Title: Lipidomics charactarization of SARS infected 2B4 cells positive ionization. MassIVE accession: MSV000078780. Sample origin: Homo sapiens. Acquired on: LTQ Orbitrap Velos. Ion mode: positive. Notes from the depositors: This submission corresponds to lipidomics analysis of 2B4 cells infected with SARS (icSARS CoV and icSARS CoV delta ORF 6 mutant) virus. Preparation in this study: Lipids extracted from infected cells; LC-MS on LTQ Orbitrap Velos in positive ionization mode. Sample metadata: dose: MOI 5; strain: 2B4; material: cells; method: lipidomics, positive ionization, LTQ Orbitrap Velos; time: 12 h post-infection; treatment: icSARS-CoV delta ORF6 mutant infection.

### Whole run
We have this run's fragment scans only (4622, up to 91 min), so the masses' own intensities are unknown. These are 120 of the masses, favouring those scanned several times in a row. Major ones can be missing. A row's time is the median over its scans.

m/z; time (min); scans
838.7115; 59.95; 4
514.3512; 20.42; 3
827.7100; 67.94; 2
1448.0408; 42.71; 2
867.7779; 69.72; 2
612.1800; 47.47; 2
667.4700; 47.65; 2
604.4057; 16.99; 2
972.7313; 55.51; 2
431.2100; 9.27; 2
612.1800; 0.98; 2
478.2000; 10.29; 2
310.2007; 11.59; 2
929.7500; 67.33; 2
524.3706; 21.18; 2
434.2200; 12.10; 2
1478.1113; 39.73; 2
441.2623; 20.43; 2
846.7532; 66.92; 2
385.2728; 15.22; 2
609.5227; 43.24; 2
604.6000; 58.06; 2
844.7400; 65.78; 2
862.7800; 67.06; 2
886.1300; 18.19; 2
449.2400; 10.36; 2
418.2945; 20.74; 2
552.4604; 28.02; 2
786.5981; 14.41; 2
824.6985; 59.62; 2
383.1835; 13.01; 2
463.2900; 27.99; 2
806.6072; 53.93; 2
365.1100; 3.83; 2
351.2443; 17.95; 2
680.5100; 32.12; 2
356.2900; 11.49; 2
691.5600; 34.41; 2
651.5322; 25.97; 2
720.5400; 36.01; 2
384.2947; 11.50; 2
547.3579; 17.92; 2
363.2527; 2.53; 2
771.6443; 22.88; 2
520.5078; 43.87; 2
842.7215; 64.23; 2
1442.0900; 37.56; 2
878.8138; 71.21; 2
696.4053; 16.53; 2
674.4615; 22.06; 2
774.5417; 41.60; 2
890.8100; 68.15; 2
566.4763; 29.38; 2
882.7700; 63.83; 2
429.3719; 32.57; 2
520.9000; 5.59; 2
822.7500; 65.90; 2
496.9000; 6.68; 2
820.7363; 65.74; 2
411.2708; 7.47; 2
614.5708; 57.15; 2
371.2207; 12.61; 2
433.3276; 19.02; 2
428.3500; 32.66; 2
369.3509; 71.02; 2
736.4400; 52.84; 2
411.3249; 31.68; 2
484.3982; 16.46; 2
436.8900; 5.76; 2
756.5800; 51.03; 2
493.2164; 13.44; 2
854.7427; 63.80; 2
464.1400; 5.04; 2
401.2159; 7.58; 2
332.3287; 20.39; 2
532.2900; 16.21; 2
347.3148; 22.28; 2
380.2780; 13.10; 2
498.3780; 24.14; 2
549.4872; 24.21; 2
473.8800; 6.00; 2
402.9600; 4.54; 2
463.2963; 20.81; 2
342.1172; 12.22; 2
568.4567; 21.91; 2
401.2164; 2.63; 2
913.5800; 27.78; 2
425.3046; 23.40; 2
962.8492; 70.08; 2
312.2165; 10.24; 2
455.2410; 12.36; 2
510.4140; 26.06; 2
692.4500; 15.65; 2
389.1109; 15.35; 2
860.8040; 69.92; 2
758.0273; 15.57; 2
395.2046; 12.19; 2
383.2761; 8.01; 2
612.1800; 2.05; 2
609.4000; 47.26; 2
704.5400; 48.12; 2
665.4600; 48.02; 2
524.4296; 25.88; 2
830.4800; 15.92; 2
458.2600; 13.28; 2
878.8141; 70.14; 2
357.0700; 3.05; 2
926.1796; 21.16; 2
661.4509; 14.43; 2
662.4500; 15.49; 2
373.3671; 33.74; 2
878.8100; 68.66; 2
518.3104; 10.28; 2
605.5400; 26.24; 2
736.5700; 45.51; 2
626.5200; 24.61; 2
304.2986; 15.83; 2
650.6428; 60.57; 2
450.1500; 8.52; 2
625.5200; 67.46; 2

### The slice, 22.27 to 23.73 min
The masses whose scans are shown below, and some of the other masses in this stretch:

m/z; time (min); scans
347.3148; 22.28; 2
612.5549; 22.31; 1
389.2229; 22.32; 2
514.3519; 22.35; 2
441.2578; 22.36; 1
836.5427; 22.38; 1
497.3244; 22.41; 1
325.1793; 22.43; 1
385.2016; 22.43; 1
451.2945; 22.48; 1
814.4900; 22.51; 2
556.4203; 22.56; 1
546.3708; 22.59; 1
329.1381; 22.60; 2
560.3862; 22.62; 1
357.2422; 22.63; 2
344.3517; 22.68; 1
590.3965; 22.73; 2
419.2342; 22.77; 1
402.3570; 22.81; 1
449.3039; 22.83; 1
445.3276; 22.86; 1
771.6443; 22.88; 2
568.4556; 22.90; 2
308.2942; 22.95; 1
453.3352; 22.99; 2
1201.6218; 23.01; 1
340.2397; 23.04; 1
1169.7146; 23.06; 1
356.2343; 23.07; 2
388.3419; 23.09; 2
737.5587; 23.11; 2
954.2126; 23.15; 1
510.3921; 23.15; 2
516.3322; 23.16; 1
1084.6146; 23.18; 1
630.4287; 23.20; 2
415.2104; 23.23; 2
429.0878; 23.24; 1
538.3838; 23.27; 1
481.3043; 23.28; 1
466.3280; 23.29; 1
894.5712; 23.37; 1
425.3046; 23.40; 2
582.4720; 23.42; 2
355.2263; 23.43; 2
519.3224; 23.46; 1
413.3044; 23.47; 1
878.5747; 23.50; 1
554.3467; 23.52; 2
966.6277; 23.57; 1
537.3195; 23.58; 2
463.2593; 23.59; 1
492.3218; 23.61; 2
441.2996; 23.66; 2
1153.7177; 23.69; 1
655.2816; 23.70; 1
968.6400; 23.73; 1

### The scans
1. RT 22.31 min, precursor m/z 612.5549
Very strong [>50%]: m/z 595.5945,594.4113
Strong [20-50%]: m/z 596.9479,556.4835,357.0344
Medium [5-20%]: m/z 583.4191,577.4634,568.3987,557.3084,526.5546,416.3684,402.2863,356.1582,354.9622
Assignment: Tentative composition C37H74NO5+. Much of the strong signal is not assigned to this ion.

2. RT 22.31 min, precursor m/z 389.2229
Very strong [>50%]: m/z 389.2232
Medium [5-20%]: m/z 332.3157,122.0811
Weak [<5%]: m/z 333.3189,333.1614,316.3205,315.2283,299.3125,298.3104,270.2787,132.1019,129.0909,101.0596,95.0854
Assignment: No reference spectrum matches. No formula scored well. Losses from the precursor: C4H8 to 333.1614. By mass alone: 129.0909 C7H13O2+, 122.0811 C4H12NO3+, 101.0596 C5H9O2+.

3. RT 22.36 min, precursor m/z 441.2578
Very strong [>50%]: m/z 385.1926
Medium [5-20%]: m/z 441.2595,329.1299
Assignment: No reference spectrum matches. Tentative formulas, best first: C26H37N2O2S+, score 0.08.

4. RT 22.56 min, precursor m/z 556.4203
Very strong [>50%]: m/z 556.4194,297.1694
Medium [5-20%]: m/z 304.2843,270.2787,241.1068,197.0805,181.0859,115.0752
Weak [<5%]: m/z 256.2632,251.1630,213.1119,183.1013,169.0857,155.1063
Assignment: Tentative composition C31H58NO7+.
Peaks: 115.0752: C6H11O2+ | 169.0857: C9H13O3+ | 181.0859: C10H13O3+ | 183.1013: C10H15O3+ | 197.0805: C10H13O4+ | 213.1119: C11H17O4+ | 241.1068: C12H17O5+ | 256.2632: C16H34NO+ | 270.2787: C17H36NO+ | 297.1694: C16H25O5+ | 304.2843: C17H38NO3+ | 556.4194: precursor

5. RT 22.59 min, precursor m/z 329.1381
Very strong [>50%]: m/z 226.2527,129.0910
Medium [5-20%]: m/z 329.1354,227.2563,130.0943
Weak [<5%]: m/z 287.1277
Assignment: Tentative composition C19H21O5+. This scan alone may not settle the call.

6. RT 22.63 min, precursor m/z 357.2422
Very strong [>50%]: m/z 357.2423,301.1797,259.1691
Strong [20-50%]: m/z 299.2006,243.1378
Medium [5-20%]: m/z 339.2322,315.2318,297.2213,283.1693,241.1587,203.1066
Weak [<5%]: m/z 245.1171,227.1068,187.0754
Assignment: Ion formula C23H33O3+; adduct and structure open.
Peaks: 187.0754: C12H11O2+ loss of C11H22O | 203.1066: C13H15O2+ loss of C10H18O | 227.1068: C15H15O2+ loss of C8H18O | 241.1587: C17H21O+ loss of C6H12O2 | 243.1378: C16H19O2+ loss of C7H14O | 245.1171: C15H17O3+ loss of C8H16 | 259.1691: C17H23O2+ loss of C6H10O | 283.1693: C19H23O2+ loss of C4H10O | 297.2213: C21H29O+ loss of C2H4O2 | 299.2006: C20H27O2+ loss of C3H6O | 301.1797: C19H25O3+ loss of C4H8 | 315.2318: C21H31O2+ loss of C2H2O | 339.2322: C23H31O2+ loss of H2O | 357.2423: precursor

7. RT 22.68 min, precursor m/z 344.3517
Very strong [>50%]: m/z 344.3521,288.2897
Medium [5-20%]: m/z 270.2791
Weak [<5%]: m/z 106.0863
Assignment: Ion formula C21H46NO2+; adduct and structure open.
Peaks: 270.2791: C17H36NO+ loss of C4H10O | 288.2897: C17H38NO2+ loss of C4H8 | 344.3521: precursor

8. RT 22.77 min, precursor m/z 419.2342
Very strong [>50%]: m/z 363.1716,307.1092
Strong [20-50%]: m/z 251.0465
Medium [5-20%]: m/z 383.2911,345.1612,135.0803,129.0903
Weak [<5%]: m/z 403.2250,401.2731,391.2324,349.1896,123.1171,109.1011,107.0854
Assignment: Likely formula C24H35O4P ([M+H]+, ion C24H36O4P+). Likely class: Organic phosphoric acids and derivatives.
Peaks: 135.0803: C9H11O+ | 251.0465: C12H12O4P+ loss of C12H24 | 307.1092: C16H20O4P+ loss of C8H16 | 345.1612: C20H26O3P+ loss of C4H10O | 363.1716: C20H28O4P+ loss of C4H8

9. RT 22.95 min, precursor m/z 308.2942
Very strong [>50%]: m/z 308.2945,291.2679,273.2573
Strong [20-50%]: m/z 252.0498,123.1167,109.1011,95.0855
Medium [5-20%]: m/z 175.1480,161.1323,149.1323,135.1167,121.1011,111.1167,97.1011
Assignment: A weak lead: FA 20:2 amide, C20H37NO, [M+H]+.
Peaks: 95.0855: C7H11+ | 97.1011: C7H13+ | 109.1011: C8H13+ loss of C12H25NO | 111.1167: C8H15+ loss of C12H23NO | 121.1011: C9H13+ loss of C11H25NO | 123.1167: C9H15+ loss of C11H23NO | 135.1167: C10H15+ loss of C10H23NO | 149.1323: C11H17+ loss of C9H21NO | 161.1323: C12H17+ | 273.2573: C20H33+ loss of H2O + NH3 | 291.2679: C20H35O+ loss of NH3 | 308.2945: precursor

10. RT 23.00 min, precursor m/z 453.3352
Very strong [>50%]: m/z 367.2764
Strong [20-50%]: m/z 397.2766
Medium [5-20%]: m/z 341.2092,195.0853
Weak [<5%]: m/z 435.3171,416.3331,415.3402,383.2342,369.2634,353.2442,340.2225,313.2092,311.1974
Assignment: Tentative composition C30H45O3+. This scan alone may not settle the call. Much of the strong signal is not assigned to this ion.

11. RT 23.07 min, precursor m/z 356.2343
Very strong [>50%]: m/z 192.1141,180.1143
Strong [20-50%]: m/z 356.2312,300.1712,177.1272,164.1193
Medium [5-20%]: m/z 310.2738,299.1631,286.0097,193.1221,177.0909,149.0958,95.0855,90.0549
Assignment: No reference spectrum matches. No formula scored well. Losses from the precursor: C4H8 to 300.1712. By mass alone: 149.0958 C10H13O+, 95.0855 C7H11+, 90.0549 C3H8NO2+.

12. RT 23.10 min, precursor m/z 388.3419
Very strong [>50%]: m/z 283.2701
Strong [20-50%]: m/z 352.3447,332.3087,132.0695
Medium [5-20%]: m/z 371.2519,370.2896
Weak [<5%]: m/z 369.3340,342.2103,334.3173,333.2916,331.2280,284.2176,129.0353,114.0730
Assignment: Ion formula C22H46NO4+; adduct and structure open. This scan alone may not settle the call.

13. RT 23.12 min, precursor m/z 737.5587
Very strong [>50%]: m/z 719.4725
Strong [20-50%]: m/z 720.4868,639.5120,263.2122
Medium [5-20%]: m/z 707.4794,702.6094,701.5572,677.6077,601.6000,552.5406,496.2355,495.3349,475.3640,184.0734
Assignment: Tentative composition C42H78N2O6P+. This scan alone may not settle the call.

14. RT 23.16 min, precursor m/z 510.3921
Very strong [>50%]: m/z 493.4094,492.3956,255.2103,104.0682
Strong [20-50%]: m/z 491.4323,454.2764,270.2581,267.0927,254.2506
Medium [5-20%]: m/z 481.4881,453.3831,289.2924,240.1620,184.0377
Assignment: Tentative composition C26H57NO6P+.

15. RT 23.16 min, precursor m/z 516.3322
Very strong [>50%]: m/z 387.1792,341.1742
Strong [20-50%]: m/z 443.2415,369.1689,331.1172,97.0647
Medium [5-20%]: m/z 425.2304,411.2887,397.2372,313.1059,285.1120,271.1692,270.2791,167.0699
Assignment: Likely formula C30H42O6 ([M+NH4]+, ion C30H46NO6+).
Peaks: 97.0647: C6H9O+ | 167.0699: C9H11O3+ | 270.2791: C17H36NO+ | 271.1692: C18H23O2+ | 285.1120: C17H17O4+ | 331.1172: C18H19O6+ loss of C12H27N | 341.1742: C21H25O4+ loss of C9H21NO2 | 387.1792: C22H27O6+ loss of C8H19N | 397.2372: C25H33O4+ loss of C5H13NO2 | 411.2887: C27H39O3+ loss of C3H7NO3 | 443.2415: C26H35O6+ loss of C4H11N

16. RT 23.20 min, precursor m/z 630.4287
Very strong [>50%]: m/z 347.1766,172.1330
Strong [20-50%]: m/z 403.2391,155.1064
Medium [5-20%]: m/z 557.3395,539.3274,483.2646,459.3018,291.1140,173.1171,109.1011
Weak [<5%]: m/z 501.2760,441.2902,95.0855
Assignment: Tentative composition C37H61NO5P+.
Peaks: 109.1011: C8H13+ | 155.1064: C9H15O2+ | 172.1330: C9H18NO2+ | 291.1140: C16H20O3P+ | 347.1766: C20H28O3P+ | 403.2391: C24H36O3P+ | 459.3018: C28H44O3P+ loss of C9H17NO2 | 501.2760: C29H42O5P+ loss of C8H19N | 557.3395: C33H50O5P+ loss of C4H11N

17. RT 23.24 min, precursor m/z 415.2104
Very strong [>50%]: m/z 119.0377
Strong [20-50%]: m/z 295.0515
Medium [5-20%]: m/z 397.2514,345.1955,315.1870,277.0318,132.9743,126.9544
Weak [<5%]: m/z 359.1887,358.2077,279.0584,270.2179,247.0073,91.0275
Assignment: Tentative composition C24H31O6+. This scan alone may not settle the call. Much of the strong signal is not assigned to this ion.

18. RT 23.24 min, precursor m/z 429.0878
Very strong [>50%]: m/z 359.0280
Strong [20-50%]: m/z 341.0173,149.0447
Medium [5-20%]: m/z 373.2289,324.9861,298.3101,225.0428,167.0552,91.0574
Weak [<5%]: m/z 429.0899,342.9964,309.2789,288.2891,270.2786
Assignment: Likely siloxane background ion.

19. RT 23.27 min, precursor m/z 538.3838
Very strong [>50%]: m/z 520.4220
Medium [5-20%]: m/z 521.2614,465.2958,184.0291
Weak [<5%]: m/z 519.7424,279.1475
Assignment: Tentative composition C27H57NO7P+. This scan alone may not settle the call. Much of the strong signal is not assigned to this ion.

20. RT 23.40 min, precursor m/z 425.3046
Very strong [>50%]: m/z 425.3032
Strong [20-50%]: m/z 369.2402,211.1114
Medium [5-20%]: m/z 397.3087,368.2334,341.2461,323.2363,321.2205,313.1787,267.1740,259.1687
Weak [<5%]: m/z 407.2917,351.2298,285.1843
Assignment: Ion formula C28H41O3+; adduct and structure open.
Peaks: 211.1114: C15H15O+ | 259.1687: C17H23O2+ loss of C11H18O | 267.1740: C19H23O+ loss of C9H18O2 | 285.1843: C19H25O2+ loss of C9H16O | 313.1787: C20H25O3+ loss of C8H16 | 321.2205: C23H29O+ loss of C5H12O2 | 323.2363: C23H31O+ loss of C5H10O2 | 341.2461: C23H33O2+ loss of C5H8O | 351.2298: C24H31O2+ loss of C4H10O | 368.2334: C24H32O3+• | 397.3087: C27H41O2+ loss of CO | 425.3032: precursor

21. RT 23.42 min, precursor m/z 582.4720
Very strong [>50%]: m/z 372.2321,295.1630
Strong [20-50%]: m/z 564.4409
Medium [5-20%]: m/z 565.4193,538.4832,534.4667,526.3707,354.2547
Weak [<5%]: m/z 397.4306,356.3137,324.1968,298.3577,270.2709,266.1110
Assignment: Tentative composition C34H64NO6+. This scan alone may not settle the call. Much of the strong signal is not assigned to this ion.

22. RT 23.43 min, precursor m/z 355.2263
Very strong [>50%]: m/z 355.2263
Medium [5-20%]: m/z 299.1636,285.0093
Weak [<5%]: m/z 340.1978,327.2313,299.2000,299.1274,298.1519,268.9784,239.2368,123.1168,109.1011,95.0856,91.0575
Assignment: Tentative composition C23H31O3+.

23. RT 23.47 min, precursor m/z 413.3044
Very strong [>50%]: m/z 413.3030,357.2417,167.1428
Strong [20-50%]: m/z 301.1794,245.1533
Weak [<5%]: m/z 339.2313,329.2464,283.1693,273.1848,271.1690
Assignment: The ion is best explained as C27H41O3+.
Peaks: 167.1428: C11H19O+ | 245.1533: C16H21O2+ loss of C11H20O | 271.1690: C18H23O2+ loss of C9H18O | 301.1794: C19H25O3+ loss of C8H16 | 357.2417: C23H33O3+ loss of C4H8 | 413.3030: precursor

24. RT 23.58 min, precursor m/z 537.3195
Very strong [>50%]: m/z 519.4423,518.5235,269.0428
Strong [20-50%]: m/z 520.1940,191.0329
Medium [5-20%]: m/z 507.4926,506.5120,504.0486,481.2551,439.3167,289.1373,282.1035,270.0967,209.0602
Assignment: Tentative composition C33H45O6+. Much of the strong signal is not assigned to this ion.

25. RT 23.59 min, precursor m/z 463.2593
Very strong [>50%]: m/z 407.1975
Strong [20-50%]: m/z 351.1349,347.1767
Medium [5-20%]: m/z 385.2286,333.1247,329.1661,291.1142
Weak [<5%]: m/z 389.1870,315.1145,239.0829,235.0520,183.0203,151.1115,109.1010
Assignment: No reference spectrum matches. Tentative formulas, best first: C26H40O5P+, score 0.23. Losses from the precursor: C4H8 to 407.1975.

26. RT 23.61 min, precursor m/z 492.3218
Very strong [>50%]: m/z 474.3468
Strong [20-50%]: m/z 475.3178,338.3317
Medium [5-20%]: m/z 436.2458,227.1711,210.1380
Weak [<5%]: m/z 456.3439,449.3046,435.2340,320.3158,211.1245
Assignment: Tentative composition C28H47NO4P+. Another ion of the same compound would help confirm this. Much of the strong signal is not assigned to this ion.

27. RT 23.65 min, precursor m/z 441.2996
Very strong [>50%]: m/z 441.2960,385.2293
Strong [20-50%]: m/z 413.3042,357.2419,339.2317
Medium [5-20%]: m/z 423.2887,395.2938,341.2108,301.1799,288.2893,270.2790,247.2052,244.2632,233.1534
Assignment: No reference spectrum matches. No formula scored well. Losses from the precursor: CO to 413.3042, CH2O2 to 395.2938.

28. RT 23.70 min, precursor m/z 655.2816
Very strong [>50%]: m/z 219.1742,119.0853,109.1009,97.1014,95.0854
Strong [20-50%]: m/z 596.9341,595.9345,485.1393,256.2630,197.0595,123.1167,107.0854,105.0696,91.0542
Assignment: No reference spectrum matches. No formula scored well. By mass alone: 123.1167 C9H15+, 119.0853 C9H11+, 109.1009 C8H13+, 107.0854 C8H11+, 105.0696 C8H9+, 97.1014 C7H13+, 95.0854 C7H11+, 91.0542 C7H7+.

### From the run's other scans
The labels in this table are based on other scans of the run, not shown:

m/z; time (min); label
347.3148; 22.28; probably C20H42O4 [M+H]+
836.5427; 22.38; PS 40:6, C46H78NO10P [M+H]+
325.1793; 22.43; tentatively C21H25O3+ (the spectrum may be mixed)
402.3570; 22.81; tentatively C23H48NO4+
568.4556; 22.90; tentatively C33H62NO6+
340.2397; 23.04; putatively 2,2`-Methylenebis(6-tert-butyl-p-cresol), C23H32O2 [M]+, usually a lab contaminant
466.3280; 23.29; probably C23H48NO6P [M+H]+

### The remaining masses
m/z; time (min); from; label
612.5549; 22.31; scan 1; tentatively C37H74NO5+ (the spectrum may be mixed)
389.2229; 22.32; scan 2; unknown
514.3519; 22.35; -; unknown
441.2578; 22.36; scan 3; unknown
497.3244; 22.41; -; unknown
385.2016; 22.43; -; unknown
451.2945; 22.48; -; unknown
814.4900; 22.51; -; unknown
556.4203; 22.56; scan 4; tentatively C31H58NO7+
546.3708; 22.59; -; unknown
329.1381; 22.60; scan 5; tentatively C19H21O5+
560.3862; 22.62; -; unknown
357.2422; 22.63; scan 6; C23H33O3+
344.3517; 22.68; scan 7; C21H46NO2+
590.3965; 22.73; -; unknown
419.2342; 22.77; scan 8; probably C24H35O4P [M+H]+
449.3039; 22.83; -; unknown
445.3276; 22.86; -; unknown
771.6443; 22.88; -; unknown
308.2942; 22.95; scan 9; tentatively FA 20:2 amide, C20H37NO [M+H]+
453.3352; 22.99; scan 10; tentatively C30H45O3+ (the spectrum may be mixed)
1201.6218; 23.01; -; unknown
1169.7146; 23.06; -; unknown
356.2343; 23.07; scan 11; unknown
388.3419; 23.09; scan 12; probably C22H46NO4+
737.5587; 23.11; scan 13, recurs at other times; tentatively C42H78N2O6P+ (perhaps background, or a peak's tail)
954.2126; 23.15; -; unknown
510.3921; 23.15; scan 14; tentatively C26H57NO6P+
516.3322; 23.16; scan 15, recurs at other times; probably C30H42O6 [M+NH4]+ (perhaps background, or a peak's tail)
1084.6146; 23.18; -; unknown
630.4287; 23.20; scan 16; tentatively C37H61NO5P+
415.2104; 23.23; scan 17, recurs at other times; tentatively C24H31O6+ (the spectrum may be mixed) (perhaps background, or a peak's tail)
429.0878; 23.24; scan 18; probably a siloxane background ion
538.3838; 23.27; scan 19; tentatively C27H57NO7P+ (the spectrum may be mixed)
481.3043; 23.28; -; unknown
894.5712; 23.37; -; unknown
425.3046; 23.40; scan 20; C28H41O3+
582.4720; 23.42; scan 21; tentatively C34H64NO6+ (the spectrum may be mixed)
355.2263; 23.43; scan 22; tentatively C23H31O3+
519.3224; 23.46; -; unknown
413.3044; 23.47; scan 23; C27H41O3+
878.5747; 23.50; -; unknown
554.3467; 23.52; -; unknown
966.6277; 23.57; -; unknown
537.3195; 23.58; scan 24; tentatively C33H45O6+ (the spectrum may be mixed)
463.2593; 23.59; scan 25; unknown
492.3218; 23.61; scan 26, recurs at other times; tentatively C28H47NO4P+ (the spectrum may be mixed) (perhaps background, or a peak's tail)
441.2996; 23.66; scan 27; unknown
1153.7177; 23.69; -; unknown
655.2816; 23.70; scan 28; unknown
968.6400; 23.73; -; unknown